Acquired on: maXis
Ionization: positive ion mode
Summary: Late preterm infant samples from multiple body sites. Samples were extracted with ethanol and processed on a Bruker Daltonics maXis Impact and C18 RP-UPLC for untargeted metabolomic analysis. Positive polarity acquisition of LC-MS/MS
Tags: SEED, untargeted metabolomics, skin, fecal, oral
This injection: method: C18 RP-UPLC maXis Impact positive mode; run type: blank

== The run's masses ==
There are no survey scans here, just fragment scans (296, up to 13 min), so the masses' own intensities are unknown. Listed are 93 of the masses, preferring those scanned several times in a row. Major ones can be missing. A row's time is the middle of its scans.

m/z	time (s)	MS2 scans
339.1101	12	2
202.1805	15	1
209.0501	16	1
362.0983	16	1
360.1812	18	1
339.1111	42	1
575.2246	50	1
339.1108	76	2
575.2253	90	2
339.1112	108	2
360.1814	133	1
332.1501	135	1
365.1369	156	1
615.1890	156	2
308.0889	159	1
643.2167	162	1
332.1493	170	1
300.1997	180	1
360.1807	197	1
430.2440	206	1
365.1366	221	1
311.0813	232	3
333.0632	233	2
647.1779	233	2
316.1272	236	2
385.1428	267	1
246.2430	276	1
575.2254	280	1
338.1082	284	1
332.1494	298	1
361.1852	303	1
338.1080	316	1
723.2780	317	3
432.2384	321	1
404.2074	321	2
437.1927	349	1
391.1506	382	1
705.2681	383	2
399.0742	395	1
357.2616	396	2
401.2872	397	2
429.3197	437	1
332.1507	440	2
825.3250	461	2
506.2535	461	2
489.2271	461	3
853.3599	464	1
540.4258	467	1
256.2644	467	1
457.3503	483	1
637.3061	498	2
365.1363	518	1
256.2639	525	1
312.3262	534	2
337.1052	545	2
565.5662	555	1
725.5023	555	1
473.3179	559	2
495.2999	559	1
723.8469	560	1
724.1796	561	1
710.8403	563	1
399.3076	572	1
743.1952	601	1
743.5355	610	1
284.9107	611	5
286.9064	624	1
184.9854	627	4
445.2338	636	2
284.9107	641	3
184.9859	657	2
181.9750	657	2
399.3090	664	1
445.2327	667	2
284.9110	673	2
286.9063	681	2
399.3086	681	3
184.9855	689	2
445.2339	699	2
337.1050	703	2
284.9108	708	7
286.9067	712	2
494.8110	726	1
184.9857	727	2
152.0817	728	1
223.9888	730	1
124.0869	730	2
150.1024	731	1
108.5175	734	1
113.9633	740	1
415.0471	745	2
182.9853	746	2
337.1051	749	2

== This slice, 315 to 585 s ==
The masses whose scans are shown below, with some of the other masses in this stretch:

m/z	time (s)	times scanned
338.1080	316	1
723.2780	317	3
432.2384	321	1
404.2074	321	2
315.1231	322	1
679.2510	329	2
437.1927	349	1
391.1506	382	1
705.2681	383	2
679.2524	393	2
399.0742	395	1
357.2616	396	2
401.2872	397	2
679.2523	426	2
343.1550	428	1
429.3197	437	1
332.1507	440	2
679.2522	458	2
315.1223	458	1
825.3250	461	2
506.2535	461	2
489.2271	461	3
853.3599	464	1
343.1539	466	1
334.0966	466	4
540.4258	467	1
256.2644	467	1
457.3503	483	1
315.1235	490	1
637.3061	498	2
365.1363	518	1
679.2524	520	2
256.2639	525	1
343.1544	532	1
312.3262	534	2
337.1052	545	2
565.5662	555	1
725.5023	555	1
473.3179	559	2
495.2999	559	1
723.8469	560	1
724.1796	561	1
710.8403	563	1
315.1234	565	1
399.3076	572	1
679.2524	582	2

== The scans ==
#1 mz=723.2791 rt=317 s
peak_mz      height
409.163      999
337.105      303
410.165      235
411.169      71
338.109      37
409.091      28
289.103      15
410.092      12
Formula candidates: C42H43O11+, score 0.21.

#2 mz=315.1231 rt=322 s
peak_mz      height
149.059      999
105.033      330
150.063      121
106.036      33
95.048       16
[M+H]+ of C18H18O5; best candidate, uncertain: Diethylene glycol dibenzoate, O=C(OCCOCCOC(=O)c1ccccc1)c1ccccc1. Confidence 0.56.
Fragment ions:
  105.033 C7H5O+
  149.059 C9H9O2+
Possible structures for C18H18O5 [M+H]+ (probability):
  Diethylene glycol dibenzoate, O=C(OCCOCCOC(=O)c1ccccc1)c1ccccc1 (56%)
  not listed (44%)

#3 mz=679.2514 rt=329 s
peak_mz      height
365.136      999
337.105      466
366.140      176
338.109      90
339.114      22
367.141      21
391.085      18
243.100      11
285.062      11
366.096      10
Formula candidates: C40H39O10+, score 0.13.

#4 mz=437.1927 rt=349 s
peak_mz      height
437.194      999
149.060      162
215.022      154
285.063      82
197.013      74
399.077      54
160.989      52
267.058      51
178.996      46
Tentative composition C24H30NaO6+. This scan alone may not settle the call.

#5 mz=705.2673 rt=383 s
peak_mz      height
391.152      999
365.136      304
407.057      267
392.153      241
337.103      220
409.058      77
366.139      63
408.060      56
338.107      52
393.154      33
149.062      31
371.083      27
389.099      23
Formula candidates: C42H41O10+, score 0.14.

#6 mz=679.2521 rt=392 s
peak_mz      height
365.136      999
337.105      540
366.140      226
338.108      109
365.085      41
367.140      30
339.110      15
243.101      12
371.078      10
Likely formula C19H20O5 ([2M+Na]+, ion C38H40NaO10+). This ion alone may not settle the call. Confidence 0.72.

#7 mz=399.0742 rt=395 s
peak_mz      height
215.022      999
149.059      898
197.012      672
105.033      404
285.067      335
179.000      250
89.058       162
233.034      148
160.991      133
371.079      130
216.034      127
Losses from the precursor: CO to 371.079. By mass alone: 89.058 C4H9O2+. Formula candidates: C17H19O9S+, score 0.46.

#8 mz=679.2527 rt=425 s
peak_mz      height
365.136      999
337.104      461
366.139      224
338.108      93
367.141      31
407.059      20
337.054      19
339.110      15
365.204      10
Formula candidates: C40H39O10+, score 0.17.

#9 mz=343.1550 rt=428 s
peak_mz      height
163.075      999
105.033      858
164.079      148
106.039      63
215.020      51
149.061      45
[M+H]+ of C20H22O5; best candidate, uncertain: Di(propylene glycol) dibenzoate, CC(COCC(C)OC(=O)c1ccccc1)OC(=O)c1ccccc1. Confidence 0.61. Likely class: Benzene and substituted derivatives.
Fragment ions:
  105.033 C7H5O+
  149.061 C9H9O2+
  163.075 C10H11O2+
Possible structures for C20H22O5 [M+H]+ (probability):
  Di(propylene glycol) dibenzoate, CC(COCC(C)OC(=O)c1ccccc1)OC(=O)c1ccccc1 (61%)
  2-(2-benzoyloxypropoxy)propyl benzoate, CC(COC(=O)c1ccccc1)OCC(C)OC(=O)c1ccccc1 (11%)
  3-(3-benzoyloxypropoxy)propyl benzoate, O=C(OCCCOCCCOC(=O)c1ccccc1)c1ccccc1 (10%)
  2-(1-benzoyloxypropan-2-yloxy)propyl benzoate, CC(COC(=O)c1ccccc1)OC(C)COC(=O)c1ccccc1 (9%)
  not listed (9%)

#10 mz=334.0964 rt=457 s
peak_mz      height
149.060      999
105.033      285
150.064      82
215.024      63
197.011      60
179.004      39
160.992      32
No annotation.

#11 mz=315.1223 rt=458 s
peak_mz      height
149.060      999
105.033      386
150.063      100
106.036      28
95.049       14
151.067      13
Likely Diethylene glycol dibenzoate, O=C(OCCOCCOC(=O)c1ccccc1)c1ccccc1 or a close isomer (C18H18O5, [M+H]+). Confidence 0.89.
Fragment ions:
  105.033 C7H5O+
  149.060 C9H9O2+
Possible structures for C18H18O5 [M+H]+ (probability):
  Diethylene glycol dibenzoate, O=C(OCCOCCOC(=O)c1ccccc1)c1ccccc1 (42%)
  not listed (58%)

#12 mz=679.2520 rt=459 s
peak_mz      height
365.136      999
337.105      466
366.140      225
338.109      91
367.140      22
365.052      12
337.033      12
Formula candidates: C40H39O10+, score 0.17.

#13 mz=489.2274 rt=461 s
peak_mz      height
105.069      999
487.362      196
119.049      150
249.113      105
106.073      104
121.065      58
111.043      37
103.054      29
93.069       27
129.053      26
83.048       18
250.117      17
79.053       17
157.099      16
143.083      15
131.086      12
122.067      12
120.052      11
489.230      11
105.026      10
Tentative composition C30H33O6+. This ion alone may not settle the call. Confidence 0.82.
Fragment ions:
  105.069 C8H9+
  119.049 C8H7O+
  121.065 C8H9O+
  249.113 C14H17O4+
  489.230 C30H33O6+ precursor

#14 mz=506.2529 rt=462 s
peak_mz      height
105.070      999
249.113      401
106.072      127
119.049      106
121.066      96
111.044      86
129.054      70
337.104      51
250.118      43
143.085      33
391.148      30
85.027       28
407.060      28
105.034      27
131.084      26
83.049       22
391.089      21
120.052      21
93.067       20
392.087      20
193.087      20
[M+NH4]+ of C30H32O6; a weak lead is Cc1ccc(C2OCC(C3OC(c4ccc(C)cc4)OC4COC(c5ccc(C)cc5)OC43)O2)cc1 or something close to it. Confidence 0.51.
Fragment ions:
  105.070 C8H9+
  111.044 C6H7O2+
  119.049 C8H7O+
  121.066 C8H9O+
  129.054 C6H9O3+
  249.113 C14H17O4+
  337.104 C20H17O5+
Possible structures for C30H32O6 [M+NH4]+ (probability):
  Cc1ccc(C2OCC(C3OC(c4ccc(C)cc4)OC4COC(c5ccc(C)cc5)OC43)O2)cc1 (19%)
  not listed (81%)

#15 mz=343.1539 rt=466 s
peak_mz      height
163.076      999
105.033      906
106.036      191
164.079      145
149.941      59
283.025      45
[M+H]+ of C20H22O5; best candidate, uncertain: Di(propylene glycol) dibenzoate, CC(COCC(C)OC(=O)c1ccccc1)OC(=O)c1ccccc1. Confidence 0.61. Likely class: Benzene and substituted derivatives.
Fragment ions:
  105.033 C7H5O+
  163.076 C10H11O2+
Possible structures for C20H22O5 [M+H]+ (probability):
  Di(propylene glycol) dibenzoate, CC(COCC(C)OC(=O)c1ccccc1)OC(=O)c1ccccc1 (61%)
  2-(2-benzoyloxypropoxy)propyl benzoate, CC(COC(=O)c1ccccc1)OCC(C)OC(=O)c1ccccc1 (11%)
  3-(3-benzoyloxypropoxy)propyl benzoate, O=C(OCCCOCCCOC(=O)c1ccccc1)c1ccccc1 (10%)
  2-(1-benzoyloxypropan-2-yloxy)propyl benzoate, CC(COC(=O)c1ccccc1)OC(C)COC(=O)c1ccccc1 (9%)
  not listed (9%)

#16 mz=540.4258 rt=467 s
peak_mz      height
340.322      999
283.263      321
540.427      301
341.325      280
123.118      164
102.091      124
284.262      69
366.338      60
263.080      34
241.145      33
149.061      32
Likely formula C31H57NO6 ([M+H]+, ion C31H58NO6+). Confidence 0.81. Likely class: Fatty Acyls.
Fragment ions:
  102.091 C5H12NO+
  123.118 C9H15+
  283.263 C18H35O2+
  284.262 C17H34NO2+
  340.322 C21H42NO2+
  366.338 C23H44NO2+
  540.427 C31H58NO6+ precursor
Possible structures for C31H57NO6 [M+H]+ (probability):
  CCCCCCCCCCCCCCCC(=O)OCCN1C(C)(C)CC(OC(=O)CCC(=O)O)CC1(C)C (in silico) (23%)
  not listed (77%)

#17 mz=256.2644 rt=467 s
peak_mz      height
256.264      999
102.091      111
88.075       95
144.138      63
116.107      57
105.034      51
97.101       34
Likely Palmitamide, CCCCCCCCCCCCCCCC(N)=O or a close isomer (C16H33NO, [M+H]+). Confidence 0.73. Likely class: Fatty Acyls.
Fragment ions:
  88.075 C4H10NO+
  97.101 C7H13+
  102.091 C5H12NO+
  116.107 C6H14NO+
  144.138 C8H18NO+
  256.264 C16H34NO+ precursor

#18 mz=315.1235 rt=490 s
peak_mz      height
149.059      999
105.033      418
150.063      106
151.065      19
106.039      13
Likely Diethylene glycol dibenzoate, O=C(OCCOCCOC(=O)c1ccccc1)c1ccccc1 or a close isomer (C18H18O5, [M+H]+). Confidence 0.89.
Fragment ions:
  105.033 C7H5O+
  149.059 C9H9O2+
Possible structures for C18H18O5 [M+H]+ (probability):
  Diethylene glycol dibenzoate, O=C(OCCOCCOC(=O)c1ccccc1)c1ccccc1 (42%)
  not listed (58%)

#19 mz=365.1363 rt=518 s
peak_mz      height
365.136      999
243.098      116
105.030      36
Tentative composition C20H22NaO5+. Confidence 0.63.
Fragment ions:
  105.030 C5H6NaO+
  243.098 C13H16NaO3+
  365.136 C20H22NaO5+ precursor
Possible structures for C20H22O5 [M+Na]+ (probability):
  Di(propylene glycol) dibenzoate, CC(COCC(C)OC(=O)c1ccccc1)OC(=O)c1ccccc1 (29%)
  2-(2-benzoyloxypropoxy)propyl benzoate, CC(COC(=O)c1ccccc1)OCC(C)OC(=O)c1ccccc1 (9%)
  3-(3-benzoyloxypropoxy)propyl benzoate, O=C(OCCCOCCCOC(=O)c1ccccc1)c1ccccc1 (6%)
  [2-(benzoyloxymethyl)-2-(hydroxymethyl)butyl] benzoate, CCC(CO)(COC(=O)c1ccccc1)COC(=O)c1ccccc1 (5%)
  not listed (51%)

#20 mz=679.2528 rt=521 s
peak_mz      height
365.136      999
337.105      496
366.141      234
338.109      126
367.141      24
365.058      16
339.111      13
Formula candidates: C40H39O10+, score 0.14.

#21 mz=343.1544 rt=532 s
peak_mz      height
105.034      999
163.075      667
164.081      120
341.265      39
[M+H]+ of C20H22O5; a weak lead is Di(propylene glycol) dibenzoate, CC(COCC(C)OC(=O)c1ccccc1)OC(=O)c1ccccc1 or something close to it. Confidence 0.65. Likely class: Benzene and substituted derivatives.
Fragment ions:
  105.034 C7H5O+
  163.075 C10H11O2+
Possible structures for C20H22O5 [M+H]+ (probability):
  Di(propylene glycol) dibenzoate, CC(COCC(C)OC(=O)c1ccccc1)OC(=O)c1ccccc1 (49%)
  3-(3-benzoyloxypropoxy)propyl benzoate, O=C(OCCCOCCCOC(=O)c1ccccc1)c1ccccc1 (22%)
  2-(2-benzoyloxypropoxy)propyl benzoate, CC(COC(=O)c1ccccc1)OCC(C)OC(=O)c1ccccc1 (15%)
  3-(2-benzoyloxypropoxy)propyl benzoate, CC(COCCCOC(=O)c1ccccc1)OC(=O)c1ccccc1 (9%)
  not listed (5%)

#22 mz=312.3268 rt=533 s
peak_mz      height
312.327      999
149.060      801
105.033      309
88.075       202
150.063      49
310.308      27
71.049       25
The ion is C20H42NO+. This scan alone may not settle the call.

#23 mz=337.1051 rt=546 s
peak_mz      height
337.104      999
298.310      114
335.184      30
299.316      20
Tentative composition C18H18NaO5+. This scan alone may not settle the call.

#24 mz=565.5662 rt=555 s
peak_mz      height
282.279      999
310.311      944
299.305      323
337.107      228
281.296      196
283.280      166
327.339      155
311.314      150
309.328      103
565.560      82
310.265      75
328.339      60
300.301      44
Likely N-[2-(hexadecanoylamino)ethyl]octadecanamide, CCCCCCCCCCCCCCCCCC(=O)NCCNC(=O)CCCCCCCCCCCCCCC or a close isomer (C36H72N2O2, [M+H]+). Confidence 0.73. Likely class: Fatty Acyls.
Fragment ions:
  281.296 C18H37N2+
  282.279 C18H36NO+
  299.305 C18H39N2O+
  309.328 C20H41N2+
  310.311 C20H40NO+
  327.339 C20H43N2O+

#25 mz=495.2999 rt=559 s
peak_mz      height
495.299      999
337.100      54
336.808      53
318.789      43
The ion is C29H45NaO3P+. This ion alone may not settle the call.

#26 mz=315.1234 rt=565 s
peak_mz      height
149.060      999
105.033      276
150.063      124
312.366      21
Likely Diethylene glycol dibenzoate, O=C(OCCOCCOC(=O)c1ccccc1)c1ccccc1 or a close isomer (C18H18O5, [M+H]+). Confidence 0.89.
Fragment ions:
  105.033 C7H5O+
  149.060 C9H9O2+
Possible structures for C18H18O5 [M+H]+ (probability):
  Diethylene glycol dibenzoate, O=C(OCCOCCOC(=O)c1ccccc1)c1ccccc1 (42%)
  not listed (58%)

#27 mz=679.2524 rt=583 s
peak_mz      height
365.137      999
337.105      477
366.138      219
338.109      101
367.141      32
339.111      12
Formula candidates: C40H39O10+, score 0.19.

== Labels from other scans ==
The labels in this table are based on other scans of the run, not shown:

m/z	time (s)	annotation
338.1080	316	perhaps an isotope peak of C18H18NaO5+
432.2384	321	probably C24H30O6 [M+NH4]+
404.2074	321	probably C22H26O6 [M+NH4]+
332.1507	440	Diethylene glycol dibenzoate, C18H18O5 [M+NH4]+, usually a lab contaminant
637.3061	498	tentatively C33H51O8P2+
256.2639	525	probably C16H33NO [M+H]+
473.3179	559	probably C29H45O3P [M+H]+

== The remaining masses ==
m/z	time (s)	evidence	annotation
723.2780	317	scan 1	not assigned
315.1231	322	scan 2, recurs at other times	tentatively Diethylene glycol dibenzoate, C18H18O5 [M+H]+, usually a lab contaminant (perhaps background, or a peak's tail)
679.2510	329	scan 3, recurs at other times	not assigned (perhaps background, or a peak's tail)
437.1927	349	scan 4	tentatively C24H30NaO6+
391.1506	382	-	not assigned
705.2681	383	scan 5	not assigned
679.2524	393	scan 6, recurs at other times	probably C19H20O5 [2M+Na]+ (perhaps background, or a peak's tail)
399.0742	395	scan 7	not assigned
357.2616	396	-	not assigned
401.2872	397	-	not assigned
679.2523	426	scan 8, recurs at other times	not assigned (perhaps background, or a peak's tail)
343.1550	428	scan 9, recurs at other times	tentatively Di(propylene glycol) dibenzoate, C20H22O5 [M+H]+, usually a lab contaminant (perhaps background, or a peak's tail)
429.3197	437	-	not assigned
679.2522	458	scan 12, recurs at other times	not assigned (perhaps background, or a peak's tail)
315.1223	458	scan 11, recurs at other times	likely Diethylene glycol dibenzoate or an isomer, C18H18O5 [M+H]+, usually a lab contaminant (perhaps background, or a peak's tail)
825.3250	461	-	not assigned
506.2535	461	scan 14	tentatively Cc1ccc(C2OCC(C3OC(c4ccc(C)cc4)OC4COC(c5ccc(C)cc5)OC43)O2)cc1 or an isomer, C30H32O6 [M+NH4]+, usually a lab contaminant
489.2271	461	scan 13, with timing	probably [M+H]+ of the molecule that gives 506.2535 (C30H32O6), usually a lab contaminant
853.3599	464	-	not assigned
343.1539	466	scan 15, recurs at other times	tentatively Di(propylene glycol) dibenzoate, C20H22O5 [M+H]+, usually a lab contaminant (perhaps background, or a peak's tail)
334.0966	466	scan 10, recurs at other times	not assigned (perhaps background, or a peak's tail)
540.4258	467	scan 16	probably C31H57NO6 [M+H]+
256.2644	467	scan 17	likely Palmitamide or an isomer, C16H33NO [M+H]+, usually a lab contaminant
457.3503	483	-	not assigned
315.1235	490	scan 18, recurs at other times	likely Diethylene glycol dibenzoate or an isomer, C18H18O5 [M+H]+, usually a lab contaminant (perhaps background, or a peak's tail)
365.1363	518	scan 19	tentatively C20H22NaO5+
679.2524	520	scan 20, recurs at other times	not assigned (perhaps background, or a peak's tail)
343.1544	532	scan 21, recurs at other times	tentatively Di(propylene glycol) dibenzoate or an isomer, C20H22O5 [M+H]+, usually a lab contaminant (perhaps background, or a peak's tail)
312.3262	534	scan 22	probably C20H42NO+
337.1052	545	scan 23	tentatively C18H18NaO5+
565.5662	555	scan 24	likely N-[2-(hexadecanoylamino)ethyl]octadecanamide or an isomer, C36H72N2O2 [M+H]+, usually a lab contaminant
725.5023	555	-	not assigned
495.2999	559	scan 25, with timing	probably [M+Na]+ of the molecule that gives 473.3179 (C29H45O3P)
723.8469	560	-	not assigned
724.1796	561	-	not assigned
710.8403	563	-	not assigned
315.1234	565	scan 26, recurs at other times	likely Diethylene glycol dibenzoate or an isomer, C18H18O5 [M+H]+, usually a lab contaminant (perhaps background, or a peak's tail)
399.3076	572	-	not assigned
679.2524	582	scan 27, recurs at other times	not assigned (perhaps background, or a peak's tail)

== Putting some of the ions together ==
- At 461 s, 2 masses probably come from one molecule, tentatively Cc1ccc(C2OCC(C3OC(c4ccc(C)cc4)OC4COC(c5ccc(C)cc5)OC43)O2)cc1 or an isomer (C30H32O6), usually a lab contaminant: 506.2535 [M+NH4]+ and 489.2271 [M+H]+.
- At 559 s, 2 masses probably come from one molecule, C29H45O3P: 473.3179 [M+H]+ and 495.2999 [M+Na]+.